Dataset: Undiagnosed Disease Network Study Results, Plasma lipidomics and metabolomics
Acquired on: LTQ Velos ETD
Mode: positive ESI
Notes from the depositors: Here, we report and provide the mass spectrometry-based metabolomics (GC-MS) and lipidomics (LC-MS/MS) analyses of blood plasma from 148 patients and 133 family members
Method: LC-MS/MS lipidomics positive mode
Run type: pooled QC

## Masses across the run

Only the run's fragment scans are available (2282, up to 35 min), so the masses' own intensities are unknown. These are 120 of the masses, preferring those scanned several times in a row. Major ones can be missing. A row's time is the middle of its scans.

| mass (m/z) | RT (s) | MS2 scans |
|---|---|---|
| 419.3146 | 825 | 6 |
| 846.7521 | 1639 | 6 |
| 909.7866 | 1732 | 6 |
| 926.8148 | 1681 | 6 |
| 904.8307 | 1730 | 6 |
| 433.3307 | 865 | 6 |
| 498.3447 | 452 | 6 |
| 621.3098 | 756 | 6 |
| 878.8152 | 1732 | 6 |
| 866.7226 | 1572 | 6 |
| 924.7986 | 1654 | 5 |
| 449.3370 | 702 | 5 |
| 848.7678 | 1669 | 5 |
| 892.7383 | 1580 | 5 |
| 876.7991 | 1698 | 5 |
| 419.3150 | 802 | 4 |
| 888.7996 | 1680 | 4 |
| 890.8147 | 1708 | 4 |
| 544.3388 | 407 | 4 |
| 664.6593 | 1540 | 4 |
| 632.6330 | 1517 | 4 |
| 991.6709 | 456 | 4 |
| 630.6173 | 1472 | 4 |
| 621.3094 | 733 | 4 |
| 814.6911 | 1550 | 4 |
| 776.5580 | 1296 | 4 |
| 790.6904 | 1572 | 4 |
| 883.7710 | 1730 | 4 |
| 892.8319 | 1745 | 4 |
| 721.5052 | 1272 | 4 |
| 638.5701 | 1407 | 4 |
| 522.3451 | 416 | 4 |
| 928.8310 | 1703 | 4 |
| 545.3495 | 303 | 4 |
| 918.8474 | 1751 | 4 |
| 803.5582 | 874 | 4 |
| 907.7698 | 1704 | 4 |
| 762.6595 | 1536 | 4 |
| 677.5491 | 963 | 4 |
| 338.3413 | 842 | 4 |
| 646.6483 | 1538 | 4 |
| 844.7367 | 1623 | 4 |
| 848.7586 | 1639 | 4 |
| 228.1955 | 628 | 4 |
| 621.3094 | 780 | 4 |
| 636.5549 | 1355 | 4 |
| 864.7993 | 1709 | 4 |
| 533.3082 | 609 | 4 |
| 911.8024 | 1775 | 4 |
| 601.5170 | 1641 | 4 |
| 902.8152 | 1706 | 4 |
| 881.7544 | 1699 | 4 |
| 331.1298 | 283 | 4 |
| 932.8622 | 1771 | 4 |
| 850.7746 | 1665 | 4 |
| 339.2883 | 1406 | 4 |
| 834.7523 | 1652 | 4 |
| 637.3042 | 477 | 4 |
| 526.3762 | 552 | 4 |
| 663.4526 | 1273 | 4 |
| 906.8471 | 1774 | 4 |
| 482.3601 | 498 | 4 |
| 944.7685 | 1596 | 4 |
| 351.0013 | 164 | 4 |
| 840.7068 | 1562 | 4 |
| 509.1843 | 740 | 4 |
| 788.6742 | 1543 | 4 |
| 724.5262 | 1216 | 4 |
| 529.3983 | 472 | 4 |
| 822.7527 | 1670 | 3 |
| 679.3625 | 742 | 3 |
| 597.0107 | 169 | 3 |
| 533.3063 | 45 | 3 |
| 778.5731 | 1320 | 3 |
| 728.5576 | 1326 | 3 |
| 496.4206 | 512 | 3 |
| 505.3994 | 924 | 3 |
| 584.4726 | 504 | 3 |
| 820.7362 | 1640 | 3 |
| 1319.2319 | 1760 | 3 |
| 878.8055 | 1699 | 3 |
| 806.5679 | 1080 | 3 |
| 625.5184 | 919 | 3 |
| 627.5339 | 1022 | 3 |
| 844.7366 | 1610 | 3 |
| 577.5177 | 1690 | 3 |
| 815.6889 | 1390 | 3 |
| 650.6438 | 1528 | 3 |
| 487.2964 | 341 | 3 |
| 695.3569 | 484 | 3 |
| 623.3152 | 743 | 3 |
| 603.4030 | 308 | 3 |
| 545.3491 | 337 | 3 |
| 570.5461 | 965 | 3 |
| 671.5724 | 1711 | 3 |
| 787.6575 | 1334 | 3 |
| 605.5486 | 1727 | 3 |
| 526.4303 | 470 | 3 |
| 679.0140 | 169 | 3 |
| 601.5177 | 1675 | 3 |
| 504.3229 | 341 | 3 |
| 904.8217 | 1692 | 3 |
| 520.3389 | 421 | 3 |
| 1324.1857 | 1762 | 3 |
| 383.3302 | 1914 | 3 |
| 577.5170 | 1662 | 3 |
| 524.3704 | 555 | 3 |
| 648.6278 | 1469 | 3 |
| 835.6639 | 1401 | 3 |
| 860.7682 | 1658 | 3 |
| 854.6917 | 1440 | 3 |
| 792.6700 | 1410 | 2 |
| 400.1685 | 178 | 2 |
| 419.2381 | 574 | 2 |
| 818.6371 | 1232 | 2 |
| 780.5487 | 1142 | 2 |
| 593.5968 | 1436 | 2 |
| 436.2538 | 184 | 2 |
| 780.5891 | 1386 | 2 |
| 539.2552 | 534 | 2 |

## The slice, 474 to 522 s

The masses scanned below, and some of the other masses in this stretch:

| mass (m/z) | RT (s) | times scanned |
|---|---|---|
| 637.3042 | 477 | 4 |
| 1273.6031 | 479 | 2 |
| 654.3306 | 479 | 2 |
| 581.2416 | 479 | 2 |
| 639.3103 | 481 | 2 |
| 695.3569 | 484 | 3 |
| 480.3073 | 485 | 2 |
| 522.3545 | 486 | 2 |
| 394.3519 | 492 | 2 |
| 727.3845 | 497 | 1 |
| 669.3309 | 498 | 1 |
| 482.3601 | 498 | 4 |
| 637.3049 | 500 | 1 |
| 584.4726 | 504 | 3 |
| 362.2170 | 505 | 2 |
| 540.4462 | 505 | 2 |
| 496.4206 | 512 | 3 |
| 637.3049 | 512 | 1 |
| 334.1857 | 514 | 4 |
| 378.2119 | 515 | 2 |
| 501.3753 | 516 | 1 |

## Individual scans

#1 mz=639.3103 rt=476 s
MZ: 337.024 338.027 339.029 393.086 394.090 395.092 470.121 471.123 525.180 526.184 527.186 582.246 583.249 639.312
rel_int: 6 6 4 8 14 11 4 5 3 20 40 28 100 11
Neutral losses: C4H8 to 583.249. Ranked ion formulas (unconfirmed): C31H47N2O12+ 0.11. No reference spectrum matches.

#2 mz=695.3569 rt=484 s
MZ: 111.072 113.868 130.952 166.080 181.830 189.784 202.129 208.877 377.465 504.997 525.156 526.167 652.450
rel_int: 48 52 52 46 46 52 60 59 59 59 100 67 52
Ion formula probably C35H57N2O8P2+. This ion alone may not settle the call.

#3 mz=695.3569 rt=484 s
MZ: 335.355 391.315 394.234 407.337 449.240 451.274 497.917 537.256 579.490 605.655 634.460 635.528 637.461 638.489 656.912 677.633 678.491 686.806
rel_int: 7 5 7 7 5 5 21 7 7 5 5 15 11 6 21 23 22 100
Ion formula probably C35H57N2O8P2+. This ion alone may not settle the call.

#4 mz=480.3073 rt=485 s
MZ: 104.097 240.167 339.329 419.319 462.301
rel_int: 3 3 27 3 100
Ion formula probably C23H47NO7P+. This scan alone may not settle the call.

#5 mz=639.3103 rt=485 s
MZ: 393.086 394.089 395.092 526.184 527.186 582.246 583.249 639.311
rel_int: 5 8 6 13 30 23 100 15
Neutral losses: C4H8 to 583.249. Ranked ion formulas (unconfirmed): C31H47N2O12+ 0.11. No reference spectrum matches.

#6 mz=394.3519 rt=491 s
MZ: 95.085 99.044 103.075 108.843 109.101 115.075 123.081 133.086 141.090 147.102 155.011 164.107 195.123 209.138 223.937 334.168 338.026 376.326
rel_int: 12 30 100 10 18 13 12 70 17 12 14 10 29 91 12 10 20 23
Ion formula probably C21H48NO5+. (p = 0.61).
Assigned peaks:
m/z 95.085 C7H11+
m/z 99.044 C5H7O2+
m/z 103.075 C5H11O2+
m/z 109.101 C8H13+
m/z 115.075 C6H11O2+
m/z 123.081 C8H11O+
m/z 141.090 C8H13O2+
m/z 147.102 C7H15O3+
m/z 195.123 C8H19O5+
m/z 209.138 C9H21O5+
Candidates for C21H44O5 [M+NH4]+, with the chance of each:
2-[2-[2-(2-tridecoxyethoxy)ethoxy]ethoxy]ethanol, CCCCCCCCCCCCCOCCOCCOCCOCCO, p=0.13
1-[2-[2-[2-(2-methoxyethoxy)ethoxy]ethoxy]ethoxy]dodecane, CCCCCCCCCCCCOCCOCCOCCOCCOC, p=0.05
none of these, p=0.82

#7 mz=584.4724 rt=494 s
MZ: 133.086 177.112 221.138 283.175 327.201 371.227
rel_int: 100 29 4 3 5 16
Ion formula probably C30H66NO9+. (p = 0.66).
Assigned peaks:
m/z 133.086 C6H13O3+
m/z 177.112 C8H17O4+
m/z 327.201 C14H31O8+
m/z 371.227 C16H35O9+
Candidates for C30H62O9 [M+NH4]+, with the chance of each:
CCCCCCCCCCCCCCOCCOCCOCCOCCOCCOCCOCCOCCO, p=0.47
none of these, p=0.53

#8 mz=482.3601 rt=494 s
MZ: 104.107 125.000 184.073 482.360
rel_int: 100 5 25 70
Likely the lipid LPC O-16:0 (C24H52NO6P, [M+H]+). (p = 0.84).
Assigned peaks:
m/z 104.107 C5H14NO+
m/z 125.000 C2H6O4P+
m/z 184.073 C5H15NO4P+
m/z 482.360 C24H53NO6P+ (precursor)

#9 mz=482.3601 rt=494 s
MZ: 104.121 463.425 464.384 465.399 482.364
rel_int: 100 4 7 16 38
Composition C24H53NO6P+; not identified further. This scan alone may not settle the call.

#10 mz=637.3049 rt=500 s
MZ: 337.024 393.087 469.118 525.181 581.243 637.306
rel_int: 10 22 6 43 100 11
Neutral losses: C4H8 to 581.243. Ranked ion formulas (unconfirmed): C29H49O15+ 0.89. Under C29H49O15+: peaks explained: 581.243 C25H41O15+, 525.181 C21H33O15+, 469.118 C17H25O15+, 393.087 C11H21O15+. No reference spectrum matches.

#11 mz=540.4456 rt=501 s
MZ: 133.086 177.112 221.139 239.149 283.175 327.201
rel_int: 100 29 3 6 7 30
Tentatively CCCCCCCCCCCCCCOCCOCCOCCOCCOCCOCCOCCO or a related isomer (C28H58O8, [M+NH4]+). (p = 0.51). Likely class: Organooxygen compounds.
Assigned peaks:
m/z 239.149 C10H23O6+
m/z 283.175 C12H27O7+
m/z 327.201 C14H31O8+

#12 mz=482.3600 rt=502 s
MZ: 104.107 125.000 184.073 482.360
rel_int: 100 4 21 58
Likely the lipid LPC O-16:0 (C24H52NO6P, [M+H]+). (p = 0.84).
Assigned peaks:
m/z 104.107 C5H14NO+
m/z 184.073 C5H15NO4P+
m/z 482.360 C24H53NO6P+ (precursor)

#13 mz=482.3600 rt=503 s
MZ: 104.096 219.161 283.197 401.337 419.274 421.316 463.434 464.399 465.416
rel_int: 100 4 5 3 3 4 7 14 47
Composition C24H53NO6P+; not identified further. This scan alone may not settle the call. Some main peaks are unassigned, so the spectrum may be mixed.

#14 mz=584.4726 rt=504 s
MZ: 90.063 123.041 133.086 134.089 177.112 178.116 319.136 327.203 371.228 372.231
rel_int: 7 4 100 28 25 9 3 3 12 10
Likely formula C30H62O9 ([M+NH4]+, ion C30H66NO9+). This scan alone may not settle the call. (p = 0.74).
Assigned peaks:
m/z 133.086 C6H13O3+
m/z 177.112 C8H17O4+
m/z 371.228 C16H35O9+
Candidates for C30H62O9 [M+NH4]+, with the chance of each:
CCCCCCCCCCCCCCOCCOCCOCCOCCOCCOCCOCCOCCO, p=0.36
none of these, p=0.64

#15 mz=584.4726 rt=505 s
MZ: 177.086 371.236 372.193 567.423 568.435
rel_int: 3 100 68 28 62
Ion formula probably C30H66NO9+. This scan alone may not settle the call. Some main peaks are unassigned, so the spectrum may be mixed.

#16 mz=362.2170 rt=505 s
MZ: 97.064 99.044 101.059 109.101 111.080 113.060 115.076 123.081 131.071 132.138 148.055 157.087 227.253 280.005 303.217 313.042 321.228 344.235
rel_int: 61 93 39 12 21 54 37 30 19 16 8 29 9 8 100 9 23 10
Likely formula C17H28O7 ([M+NH4]+, ion C17H32NO7+). This scan alone may not settle the call. (p = 0.74).
Assigned peaks:
m/z 97.064 C6H9O+
m/z 99.044 C5H7O2+
m/z 101.059 C5H9O2+
m/z 109.101 C8H13+
m/z 111.080 C7H11O+
m/z 113.060 C6H9O2+
m/z 115.076 C6H11O2+
m/z 123.081 C8H11O+
m/z 131.071 C6H11O3+
m/z 157.087 C8H13O3+
m/z 303.217 C16H31O5+

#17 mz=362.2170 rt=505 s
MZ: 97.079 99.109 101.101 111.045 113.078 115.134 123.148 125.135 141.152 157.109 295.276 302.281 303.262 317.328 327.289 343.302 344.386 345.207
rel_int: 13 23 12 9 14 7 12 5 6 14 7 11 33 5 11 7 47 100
Ion formula probably C17H32NO7+. This scan alone may not settle the call.

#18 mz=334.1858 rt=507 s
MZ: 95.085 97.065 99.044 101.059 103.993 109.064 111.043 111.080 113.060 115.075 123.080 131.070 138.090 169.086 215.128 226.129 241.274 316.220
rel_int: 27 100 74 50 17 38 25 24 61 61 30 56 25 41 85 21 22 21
Ion formula probably C15H28NO7+. The call may need more than this one scan. (p = 0.76).
Assigned peaks:
m/z 95.085 C7H11+
m/z 97.065 C6H9O+
m/z 99.044 C5H7O2+
m/z 101.059 C5H9O2+
m/z 109.064 C7H9O+
m/z 111.043 C6H7O2+
m/z 111.080 C7H11O+
m/z 113.060 C6H9O2+
m/z 115.075 C6H11O2+
m/z 123.080 C8H11O+
m/z 131.070 C6H11O3+
m/z 169.086 C9H13O3+
m/z 215.128 C11H19O4+
m/z 226.129 C8H20NO6+

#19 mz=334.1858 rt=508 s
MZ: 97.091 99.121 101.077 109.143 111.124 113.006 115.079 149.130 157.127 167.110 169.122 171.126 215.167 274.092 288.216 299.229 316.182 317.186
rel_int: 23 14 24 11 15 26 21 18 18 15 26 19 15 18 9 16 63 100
By mass alone: 169.122 C10H17O2+. Formula: undetermined. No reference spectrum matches.

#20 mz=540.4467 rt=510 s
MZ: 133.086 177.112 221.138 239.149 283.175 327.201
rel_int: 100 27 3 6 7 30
Tentatively CCCCCCCCCCCCCCOCCOCCOCCOCCOCCOCCOCCO or a related isomer (C28H58O8, [M+NH4]+). (p = 0.51). Likely class: Organooxygen compounds.
Assigned peaks:
m/z 239.149 C10H23O6+
m/z 283.175 C12H27O7+
m/z 327.201 C14H31O8+

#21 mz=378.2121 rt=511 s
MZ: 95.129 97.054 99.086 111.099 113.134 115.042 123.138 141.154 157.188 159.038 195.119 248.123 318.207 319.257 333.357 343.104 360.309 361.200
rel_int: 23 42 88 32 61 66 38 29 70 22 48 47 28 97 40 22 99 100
Ion formula probably C17H32NO8+. This scan alone may not settle the call.

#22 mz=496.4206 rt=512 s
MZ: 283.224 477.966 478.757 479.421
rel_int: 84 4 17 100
Composition C26H58NO7+; not identified further. This scan alone may not settle the call. Some main peaks are unassigned, so the spectrum may be mixed.

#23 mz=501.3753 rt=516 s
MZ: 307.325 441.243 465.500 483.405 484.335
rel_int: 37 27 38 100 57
Composition C26H54NaO7+; not identified further. This ion alone may not settle the call.

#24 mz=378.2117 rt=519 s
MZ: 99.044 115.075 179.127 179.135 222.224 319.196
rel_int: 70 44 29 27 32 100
Ion formula probably C17H32NO8+. This scan alone may not settle the call.

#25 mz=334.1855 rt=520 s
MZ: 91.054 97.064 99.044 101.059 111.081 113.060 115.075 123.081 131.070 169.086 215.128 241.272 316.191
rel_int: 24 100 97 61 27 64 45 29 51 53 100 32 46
Ion formula probably C15H28NO7+. The call may need more than this one scan. (p = 0.80).
Assigned peaks:
m/z 91.054 C7H7+
m/z 97.064 C6H9O+
m/z 99.044 C5H7O2+
m/z 101.059 C5H9O2+
m/z 111.081 C7H11O+
m/z 113.060 C6H9O2+
m/z 115.075 C6H11O2+
m/z 123.081 C8H11O+
m/z 131.070 C6H11O3+
m/z 169.086 C9H13O3+
m/z 215.128 C11H19O4+

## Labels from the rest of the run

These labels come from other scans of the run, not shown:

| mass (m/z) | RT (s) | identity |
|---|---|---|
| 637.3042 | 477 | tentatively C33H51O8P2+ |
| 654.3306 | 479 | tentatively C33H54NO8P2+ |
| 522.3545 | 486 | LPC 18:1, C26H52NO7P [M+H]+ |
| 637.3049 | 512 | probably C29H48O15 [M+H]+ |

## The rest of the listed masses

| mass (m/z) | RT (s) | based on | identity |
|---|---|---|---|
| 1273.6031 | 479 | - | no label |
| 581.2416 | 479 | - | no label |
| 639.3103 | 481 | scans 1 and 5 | no label |
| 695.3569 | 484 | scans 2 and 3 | tentatively C35H57N2O8P2+ |
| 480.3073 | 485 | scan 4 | tentatively C23H47NO7P+ |
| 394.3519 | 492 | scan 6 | tentatively C21H48NO5+ |
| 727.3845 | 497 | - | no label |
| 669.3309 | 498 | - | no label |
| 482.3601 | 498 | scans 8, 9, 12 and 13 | likely LPC O-16:0, C24H52NO6P [M+H]+ |
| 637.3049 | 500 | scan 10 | no label |
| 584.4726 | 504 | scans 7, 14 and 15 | probably C30H62O9 [M+NH4]+ |
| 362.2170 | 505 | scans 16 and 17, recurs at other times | probably C17H28O7 [M+NH4]+ (perhaps background, or a peak's tail) |
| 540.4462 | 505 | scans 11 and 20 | tentatively CCCCCCCCCCCCCCOCCOCCOCCOCCOCCOCCOCCO or an isomer, C28H58O8 [M+NH4]+, usually a lab contaminant |
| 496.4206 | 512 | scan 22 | probably C26H58NO7+ (the spectrum may be mixed) |
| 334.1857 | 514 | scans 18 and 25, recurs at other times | tentatively C15H28NO7+ (perhaps background, or a peak's tail) |
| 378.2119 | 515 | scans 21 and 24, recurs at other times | tentatively C17H32NO8+ (perhaps background, or a peak's tail) |
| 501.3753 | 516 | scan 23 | probably C26H54NaO7+ |